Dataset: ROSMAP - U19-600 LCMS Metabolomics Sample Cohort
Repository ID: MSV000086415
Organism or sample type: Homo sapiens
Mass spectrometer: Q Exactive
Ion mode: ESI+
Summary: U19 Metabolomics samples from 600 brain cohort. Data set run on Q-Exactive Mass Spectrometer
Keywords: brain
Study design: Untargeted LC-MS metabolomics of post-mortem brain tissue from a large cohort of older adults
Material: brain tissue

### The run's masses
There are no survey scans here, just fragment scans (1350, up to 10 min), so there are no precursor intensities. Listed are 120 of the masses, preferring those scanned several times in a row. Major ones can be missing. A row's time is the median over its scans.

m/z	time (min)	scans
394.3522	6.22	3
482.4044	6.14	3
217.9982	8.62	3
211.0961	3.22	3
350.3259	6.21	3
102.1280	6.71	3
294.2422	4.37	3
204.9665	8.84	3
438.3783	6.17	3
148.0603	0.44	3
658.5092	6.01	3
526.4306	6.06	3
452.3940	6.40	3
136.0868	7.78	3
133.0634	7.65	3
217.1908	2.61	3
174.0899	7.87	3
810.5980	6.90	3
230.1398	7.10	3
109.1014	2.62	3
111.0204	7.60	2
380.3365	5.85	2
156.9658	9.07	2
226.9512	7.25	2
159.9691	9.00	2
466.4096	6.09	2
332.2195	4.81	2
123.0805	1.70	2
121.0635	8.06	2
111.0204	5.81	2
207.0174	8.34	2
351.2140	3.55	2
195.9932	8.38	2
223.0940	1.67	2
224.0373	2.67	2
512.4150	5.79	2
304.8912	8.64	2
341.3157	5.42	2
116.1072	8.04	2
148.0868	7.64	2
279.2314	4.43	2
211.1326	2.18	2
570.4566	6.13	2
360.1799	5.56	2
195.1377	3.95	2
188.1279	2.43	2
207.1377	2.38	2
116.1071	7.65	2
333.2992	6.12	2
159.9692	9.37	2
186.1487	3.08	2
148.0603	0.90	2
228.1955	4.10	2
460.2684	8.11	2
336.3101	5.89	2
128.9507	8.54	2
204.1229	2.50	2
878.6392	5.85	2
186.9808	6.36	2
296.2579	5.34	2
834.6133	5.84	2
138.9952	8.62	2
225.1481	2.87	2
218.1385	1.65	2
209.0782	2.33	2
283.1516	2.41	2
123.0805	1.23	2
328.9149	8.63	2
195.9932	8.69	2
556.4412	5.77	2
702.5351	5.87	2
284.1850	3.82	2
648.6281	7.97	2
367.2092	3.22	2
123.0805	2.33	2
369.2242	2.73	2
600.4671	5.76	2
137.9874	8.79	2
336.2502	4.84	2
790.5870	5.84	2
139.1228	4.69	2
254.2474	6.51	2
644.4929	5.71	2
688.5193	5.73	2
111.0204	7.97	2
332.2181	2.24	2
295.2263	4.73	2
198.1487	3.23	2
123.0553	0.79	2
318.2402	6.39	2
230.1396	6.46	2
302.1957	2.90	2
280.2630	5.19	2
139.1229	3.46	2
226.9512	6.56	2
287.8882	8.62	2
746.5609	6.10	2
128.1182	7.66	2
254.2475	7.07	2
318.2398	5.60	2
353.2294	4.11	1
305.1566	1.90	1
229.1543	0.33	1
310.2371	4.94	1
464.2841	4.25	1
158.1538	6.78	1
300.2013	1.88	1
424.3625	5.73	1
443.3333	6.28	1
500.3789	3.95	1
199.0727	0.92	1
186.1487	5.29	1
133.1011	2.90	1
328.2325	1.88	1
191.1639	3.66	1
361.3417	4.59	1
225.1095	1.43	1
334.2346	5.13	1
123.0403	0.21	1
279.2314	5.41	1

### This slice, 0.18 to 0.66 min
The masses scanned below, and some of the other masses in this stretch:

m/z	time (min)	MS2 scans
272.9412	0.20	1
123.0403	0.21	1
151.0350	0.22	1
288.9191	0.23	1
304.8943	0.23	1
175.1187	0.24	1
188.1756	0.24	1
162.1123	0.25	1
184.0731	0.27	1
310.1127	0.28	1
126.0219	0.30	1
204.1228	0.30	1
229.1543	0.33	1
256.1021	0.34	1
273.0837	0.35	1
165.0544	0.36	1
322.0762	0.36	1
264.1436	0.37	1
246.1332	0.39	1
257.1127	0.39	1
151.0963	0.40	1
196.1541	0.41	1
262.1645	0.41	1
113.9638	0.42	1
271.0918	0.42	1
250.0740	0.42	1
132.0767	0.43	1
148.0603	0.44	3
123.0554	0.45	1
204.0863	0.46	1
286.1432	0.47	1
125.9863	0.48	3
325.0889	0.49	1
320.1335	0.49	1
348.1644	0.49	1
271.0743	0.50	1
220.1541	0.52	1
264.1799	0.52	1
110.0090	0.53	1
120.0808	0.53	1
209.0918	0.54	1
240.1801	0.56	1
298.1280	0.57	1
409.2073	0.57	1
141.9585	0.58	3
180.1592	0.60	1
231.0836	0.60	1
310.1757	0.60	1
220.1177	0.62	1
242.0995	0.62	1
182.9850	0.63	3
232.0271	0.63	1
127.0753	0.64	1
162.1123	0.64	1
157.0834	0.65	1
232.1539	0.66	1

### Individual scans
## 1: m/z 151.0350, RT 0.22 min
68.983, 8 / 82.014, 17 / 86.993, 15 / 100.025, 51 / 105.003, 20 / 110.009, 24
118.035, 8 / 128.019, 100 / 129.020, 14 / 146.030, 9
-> Reads as magnesium adduct ion (MgC5H7N2O2+). Confidence 0.79.

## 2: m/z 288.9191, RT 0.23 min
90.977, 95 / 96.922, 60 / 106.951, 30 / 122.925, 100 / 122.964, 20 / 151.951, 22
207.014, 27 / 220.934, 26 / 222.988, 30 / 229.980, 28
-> Reads as inorganic or metal-containing ion. Confidence 0.80.

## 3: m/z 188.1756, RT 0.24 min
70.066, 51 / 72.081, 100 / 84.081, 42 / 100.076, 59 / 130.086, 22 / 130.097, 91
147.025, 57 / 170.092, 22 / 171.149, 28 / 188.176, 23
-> Neutral losses: NH3 to 171.149. Fragment formulas: 171.149 C9H19N2O+, 130.097 C5H12N3O+, 100.076 C5H10NO+, 84.081 C5H10N+, 72.081 C4H10N+, 70.066 C4H8N+. Likely N1-Acetylspermidine, CC(=O)NCCCNCCCCN (C9H21N3O, [M+H]+). Confidence 0.75. Class: Carboximidic acids and derivatives.
Chance of each structure for C9H21N3O [M+H]+:
N1-Acetylspermidine, CC(=O)NCCCNCCCCN: 0.75
N8-Acetylspermidine, CC(=O)NCCCCNCCCN: 0.03
other: 0.22

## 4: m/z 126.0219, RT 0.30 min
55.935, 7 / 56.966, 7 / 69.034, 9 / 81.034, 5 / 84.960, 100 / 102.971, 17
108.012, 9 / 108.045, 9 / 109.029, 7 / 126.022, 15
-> Ion formula C2H8NO3S+; adduct and structure open. Much of the strong signal is not assigned to this ion.

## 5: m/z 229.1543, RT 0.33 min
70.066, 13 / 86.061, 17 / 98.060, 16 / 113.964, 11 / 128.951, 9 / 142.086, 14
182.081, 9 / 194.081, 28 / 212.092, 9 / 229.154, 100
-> Assigned product ions: 142.086 C7H12NO2+, 98.060 C5H8NO+, 86.061 C4H8NO+, 70.066 C4H8N+. Best ion formula, uncertain: C11H21N2O3+. Confidence 0.59.

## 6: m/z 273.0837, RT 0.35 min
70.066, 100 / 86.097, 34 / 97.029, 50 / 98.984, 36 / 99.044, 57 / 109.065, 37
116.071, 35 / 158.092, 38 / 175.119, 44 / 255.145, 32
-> Fragments with one fitting formula: 158.092 C6H12N3O2+, 116.071 C5H10NO2+, 109.065 C7H9O+, 99.044 C5H7O2+, 97.029 C5H5O2+. Formula: undetermined. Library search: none.

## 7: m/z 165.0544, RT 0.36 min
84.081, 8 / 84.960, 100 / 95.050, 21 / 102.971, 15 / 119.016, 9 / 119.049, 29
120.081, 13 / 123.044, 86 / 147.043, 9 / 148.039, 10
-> Neutral losses: C2H2O to 123.044, CH2O2 to 119.049. Fragments with one fitting formula: 123.044 C7H7O2+, 95.050 C6H7O+. Formula: undetermined. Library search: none.

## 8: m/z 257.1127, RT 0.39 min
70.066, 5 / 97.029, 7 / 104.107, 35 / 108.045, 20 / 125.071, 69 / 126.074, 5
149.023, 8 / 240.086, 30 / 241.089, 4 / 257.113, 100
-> Neutral losses: NH3 to 240.086, C5H8O4 to 125.071. Peaks explained: 125.071 C6H9N2O+, 104.107 C5H14NO+. Tentatively 1-(beta-Ribofuranosyl)-1,4-dihydronicotinamide, NC(=O)C1=CN(C2OC(CO)C(O)C2O)C=CC1 (C11H16N2O5, [M+H]+). Confidence 0.52.
Chance of each structure for C11H16N2O5 [M+H]+:
1-(beta-Ribofuranosyl)-1,4-dihydronicotinamide, NC(=O)C1=CN(C2OC(CO)C(O)C2O)C=CC1: 0.52
O=C(NC1OC(CO)C(O)C1O)C1=CN=CCC1: 0.04
other: 0.44

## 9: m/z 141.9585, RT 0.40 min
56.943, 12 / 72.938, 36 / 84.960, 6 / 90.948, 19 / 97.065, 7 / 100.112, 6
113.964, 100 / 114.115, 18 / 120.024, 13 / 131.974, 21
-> Reads as inorganic or metal-containing ion. Confidence 0.80.

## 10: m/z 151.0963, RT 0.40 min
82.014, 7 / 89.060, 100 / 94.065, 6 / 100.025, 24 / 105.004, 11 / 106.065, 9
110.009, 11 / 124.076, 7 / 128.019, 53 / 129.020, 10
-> Likely Triethylene glycol, OCCOCCOCCO (C6H14O4, [M+H]+). Confidence 0.77. Class: Organooxygen compounds.
Chance of each structure for C6H14O4 [M+H]+:
Triethylene glycol, OCCOCCOCCO: 0.77
other: 0.23

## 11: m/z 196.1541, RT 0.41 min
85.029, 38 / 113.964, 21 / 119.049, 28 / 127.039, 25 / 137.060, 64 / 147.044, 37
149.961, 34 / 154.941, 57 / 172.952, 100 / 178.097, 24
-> Formula: undetermined. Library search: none.

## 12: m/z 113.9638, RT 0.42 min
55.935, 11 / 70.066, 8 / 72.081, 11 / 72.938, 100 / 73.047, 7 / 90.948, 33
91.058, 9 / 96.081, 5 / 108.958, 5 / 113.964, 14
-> Reads as iron adduct ion (FeC2H4NO+). Confidence 0.97.

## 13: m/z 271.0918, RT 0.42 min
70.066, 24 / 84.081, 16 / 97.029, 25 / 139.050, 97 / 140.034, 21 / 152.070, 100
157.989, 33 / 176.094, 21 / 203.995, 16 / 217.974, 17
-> Neutral losses: C5H8O4 to 139.050. Assigned product ions: 152.070 C8H10NO2+, 139.050 C6H7N2O2+. Likely formula C11H14N2O6 ([M+H]+, ion C11H15N2O6+). Confidence 0.78.
Chance of each structure for C11H14N2O6 [M+H]+:
1 Beta-ribofuranosylpyridin-4-one 3-carboxamide, NC(=O)c1cn(C2OC(CO)C(O)C2O)ccc1=O: 0.13
other: 0.87

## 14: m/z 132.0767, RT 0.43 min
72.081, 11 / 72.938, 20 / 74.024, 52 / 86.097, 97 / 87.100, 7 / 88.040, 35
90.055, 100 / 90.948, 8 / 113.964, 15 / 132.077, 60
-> Assigned product ions: 90.055 C3H8NO2+, 88.040 C3H6NO2+, 74.024 C2H4NO2+. Likely Creatine, CN(CC(=O)O)C(=N)N (C4H9N3O2, [M+H]+). Confidence 0.84. Class: Carboxylic acids and derivatives.
Chance of each structure for C4H9N3O2 [M+H]+:
Creatine, CN(CC(=O)O)C(=N)N: 0.84
other: 0.16

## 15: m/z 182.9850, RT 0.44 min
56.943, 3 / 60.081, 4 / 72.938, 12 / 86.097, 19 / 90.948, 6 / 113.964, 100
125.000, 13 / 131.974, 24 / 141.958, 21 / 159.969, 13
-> Reads as inorganic or metal-containing ion. Confidence 0.80.

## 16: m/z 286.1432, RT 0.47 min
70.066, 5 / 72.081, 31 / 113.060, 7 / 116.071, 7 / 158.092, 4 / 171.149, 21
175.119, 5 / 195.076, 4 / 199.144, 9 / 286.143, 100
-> Peaks explained: 113.060 C6H9O2+, 72.081 C4H10N+. Best ion formula, uncertain: C17H20NO3+. Confidence 0.52.

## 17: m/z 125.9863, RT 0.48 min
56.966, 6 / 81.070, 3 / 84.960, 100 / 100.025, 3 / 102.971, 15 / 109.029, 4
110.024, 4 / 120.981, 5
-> Reads as calcium adduct ion (CaC3H4NO2+). Confidence 0.65.

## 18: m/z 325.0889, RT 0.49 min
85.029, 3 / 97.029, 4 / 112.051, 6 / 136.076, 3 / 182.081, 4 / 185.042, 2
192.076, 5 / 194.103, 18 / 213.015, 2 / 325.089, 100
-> Best ion formula, uncertain: C13H18NaO8+. A better scan would help confirm this.

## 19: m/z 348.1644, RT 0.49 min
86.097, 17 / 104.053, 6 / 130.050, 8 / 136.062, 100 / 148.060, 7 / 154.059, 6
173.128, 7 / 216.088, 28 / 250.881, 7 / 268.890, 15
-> Best ion formula, uncertain: C15H26NO8+. The call may need more than this one scan.

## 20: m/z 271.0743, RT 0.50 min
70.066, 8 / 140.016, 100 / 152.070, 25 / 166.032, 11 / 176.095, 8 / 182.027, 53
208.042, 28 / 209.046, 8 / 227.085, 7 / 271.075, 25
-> Peaks explained: 182.027 C8H8NO2S+, 140.016 C6H6NOS+. Likely 3-(Cystein-S-yl)paracetamol, CC(=O)Nc1ccc(O)c(SCC(N)C(=O)O)c1 (C11H14N2O4S, [M+H]+). Confidence 0.73. Class: Carboxylic acids and derivatives.
Chance of each structure for C11H14N2O4S [M+H]+:
3-(Cystein-S-yl)paracetamol, CC(=O)Nc1ccc(O)c(SCC(N)C(=O)O)c1: 0.73
other: 0.27

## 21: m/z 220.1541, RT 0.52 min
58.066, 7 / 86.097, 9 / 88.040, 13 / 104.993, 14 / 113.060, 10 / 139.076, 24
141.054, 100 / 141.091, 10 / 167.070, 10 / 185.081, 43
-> Fragments: 139.076 C8H11O2+, 88.040 C3H6NO2+. Best ion formula, uncertain: C10H22NO4+. Much of the strong signal is not assigned to this ion.

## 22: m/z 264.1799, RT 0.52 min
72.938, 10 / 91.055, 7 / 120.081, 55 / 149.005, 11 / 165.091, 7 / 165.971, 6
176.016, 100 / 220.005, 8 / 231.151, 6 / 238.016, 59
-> Best ion formula, uncertain: C12H26NO5+. The call may need more than this one scan. Much of the strong signal is not assigned to this ion.

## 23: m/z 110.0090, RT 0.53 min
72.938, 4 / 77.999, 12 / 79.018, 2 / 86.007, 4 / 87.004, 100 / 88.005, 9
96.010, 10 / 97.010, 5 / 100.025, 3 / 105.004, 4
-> Reads as magnesium adduct ion (MgC3H4NO2+). Confidence 0.94.

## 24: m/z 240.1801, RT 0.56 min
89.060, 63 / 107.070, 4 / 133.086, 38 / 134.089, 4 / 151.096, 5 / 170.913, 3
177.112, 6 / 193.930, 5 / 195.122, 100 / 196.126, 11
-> Neutral losses: C2H7N to 195.122. Fragment formulas: 195.122 C8H19O5+, 177.112 C8H17O4+, 89.060 C4H9O2+. Likely 3,6,9,12-Tetraoxatetradecan-1-ol, CCOCCOCCOCCOCCO (C10H22O5, [M+NH4]+). Confidence 0.73. Class: Organooxygen compounds.
Chance of each structure for C10H22O5 [M+NH4]+:
3,6,9,12-Tetraoxatetradecan-1-ol, CCOCCOCCOCCOCCO: 0.73
other: 0.27

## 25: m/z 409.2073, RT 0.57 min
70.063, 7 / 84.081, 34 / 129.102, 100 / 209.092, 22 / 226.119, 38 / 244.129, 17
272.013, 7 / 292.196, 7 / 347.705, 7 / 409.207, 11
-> Peaks explained: 226.119 C10H16N3O3+, 129.102 C6H13N2O+, 84.081 C5H10N+. [M+H]+ of C19H28N4O6; probably Asp-Lys-Phe, NCCCCC(NC(=O)C(N)CC(=O)O)C(=O)NC(Cc1ccccc1)C(=O)O or a near isomer. Confidence 0.70. Class: Polypeptides.

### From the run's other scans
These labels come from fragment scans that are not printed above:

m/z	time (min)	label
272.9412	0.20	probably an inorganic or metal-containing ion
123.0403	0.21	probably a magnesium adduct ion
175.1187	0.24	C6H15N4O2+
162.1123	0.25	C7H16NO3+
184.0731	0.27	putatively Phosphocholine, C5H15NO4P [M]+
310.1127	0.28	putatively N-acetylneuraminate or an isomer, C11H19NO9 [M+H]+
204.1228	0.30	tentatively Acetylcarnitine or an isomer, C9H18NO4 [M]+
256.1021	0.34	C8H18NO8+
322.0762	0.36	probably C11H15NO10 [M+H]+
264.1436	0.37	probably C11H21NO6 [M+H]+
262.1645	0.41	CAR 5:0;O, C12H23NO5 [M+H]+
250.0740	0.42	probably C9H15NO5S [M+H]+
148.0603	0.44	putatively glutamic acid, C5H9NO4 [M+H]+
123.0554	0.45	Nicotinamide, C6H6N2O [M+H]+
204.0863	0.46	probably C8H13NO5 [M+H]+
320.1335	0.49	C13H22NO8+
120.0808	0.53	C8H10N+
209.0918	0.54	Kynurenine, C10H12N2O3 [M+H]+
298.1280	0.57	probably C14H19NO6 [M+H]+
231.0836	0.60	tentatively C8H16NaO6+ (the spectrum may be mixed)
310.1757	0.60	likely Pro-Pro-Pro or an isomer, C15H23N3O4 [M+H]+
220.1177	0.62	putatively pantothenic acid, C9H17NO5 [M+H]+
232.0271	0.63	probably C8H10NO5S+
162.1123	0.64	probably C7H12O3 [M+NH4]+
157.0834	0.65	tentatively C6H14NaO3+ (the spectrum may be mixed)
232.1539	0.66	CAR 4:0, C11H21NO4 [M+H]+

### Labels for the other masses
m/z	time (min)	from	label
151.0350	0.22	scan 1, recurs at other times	probably a magnesium adduct ion (perhaps background, or a peak's tail)
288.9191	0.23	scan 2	probably an inorganic or metal-containing ion
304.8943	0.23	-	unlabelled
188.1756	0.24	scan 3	likely N1-Acetylspermidine, C9H21N3O [M+H]+
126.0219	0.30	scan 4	probably C2H8NO3S+ (the spectrum may be mixed)
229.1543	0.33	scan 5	tentatively C11H21N2O3+
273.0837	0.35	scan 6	unlabelled
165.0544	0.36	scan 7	unlabelled
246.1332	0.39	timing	probably [M+H-H2O]+ of the molecule that gives 264.1436 (C11H21NO6)
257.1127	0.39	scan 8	tentatively 1-(beta-Ribofuranosyl)-1,4-dihydronicotinamide, C11H16N2O5 [M+H]+
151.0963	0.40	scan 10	likely Triethylene glycol, C6H14O4 [M+H]+, usually a lab contaminant
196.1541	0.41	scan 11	unlabelled
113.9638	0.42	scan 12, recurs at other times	probably an iron adduct ion (perhaps background, or a peak's tail)
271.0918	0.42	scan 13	probably C11H14N2O6 [M+H]+
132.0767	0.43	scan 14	likely Creatine, C4H9N3O2 [M+H]+
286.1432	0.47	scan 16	tentatively C17H20NO3+
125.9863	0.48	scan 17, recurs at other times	probably a calcium adduct ion (perhaps background, or a peak's tail)
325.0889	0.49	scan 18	tentatively C13H18NaO8+
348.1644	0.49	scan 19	tentatively C15H26NO8+
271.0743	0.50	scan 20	likely 3-(Cystein-S-yl)paracetamol, C11H14N2O4S [M+H]+
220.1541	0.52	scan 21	tentatively C10H22NO4+ (the spectrum may be mixed)
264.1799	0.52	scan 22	tentatively C12H26NO5+ (the spectrum may be mixed)
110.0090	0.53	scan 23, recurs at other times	probably a magnesium adduct ion (perhaps background, or a peak's tail)
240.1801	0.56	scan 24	likely 3,6,9,12-Tetraoxatetradecan-1-ol, C10H22O5 [M+NH4]+, usually a lab contaminant
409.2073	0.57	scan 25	likely Asp-Lys-Phe or an isomer, C19H28N4O6 [M+H]+
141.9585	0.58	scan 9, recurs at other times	probably an inorganic or metal-containing ion (perhaps background, or a peak's tail)
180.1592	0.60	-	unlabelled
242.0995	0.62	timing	probably [M+Na]+ of the molecule that gives 220.1177 (putatively pantothenic acid)
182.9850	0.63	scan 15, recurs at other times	probably an inorganic or metal-containing ion (perhaps background, or a peak's tail)
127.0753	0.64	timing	probably [M+H-H2O]+ of the molecule that gives 162.1123 (C7H12O3)

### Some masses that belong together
- At 0.37 min, 2 masses probably come from one molecule, C11H21NO6: 264.1436 [M+H]+ and 246.1332 [M+H-H2O]+.
- At 0.62 min, 2 masses probably come from one molecule, putatively pantothenic acid (C9H17NO5): 220.1177 [M+H]+ and 242.0995 [M+Na]+.
- At 0.64 min, 2 masses probably come from one molecule, C7H12O3: 162.1123 [M+NH4]+ and 127.0753 [M+H-H2O]+.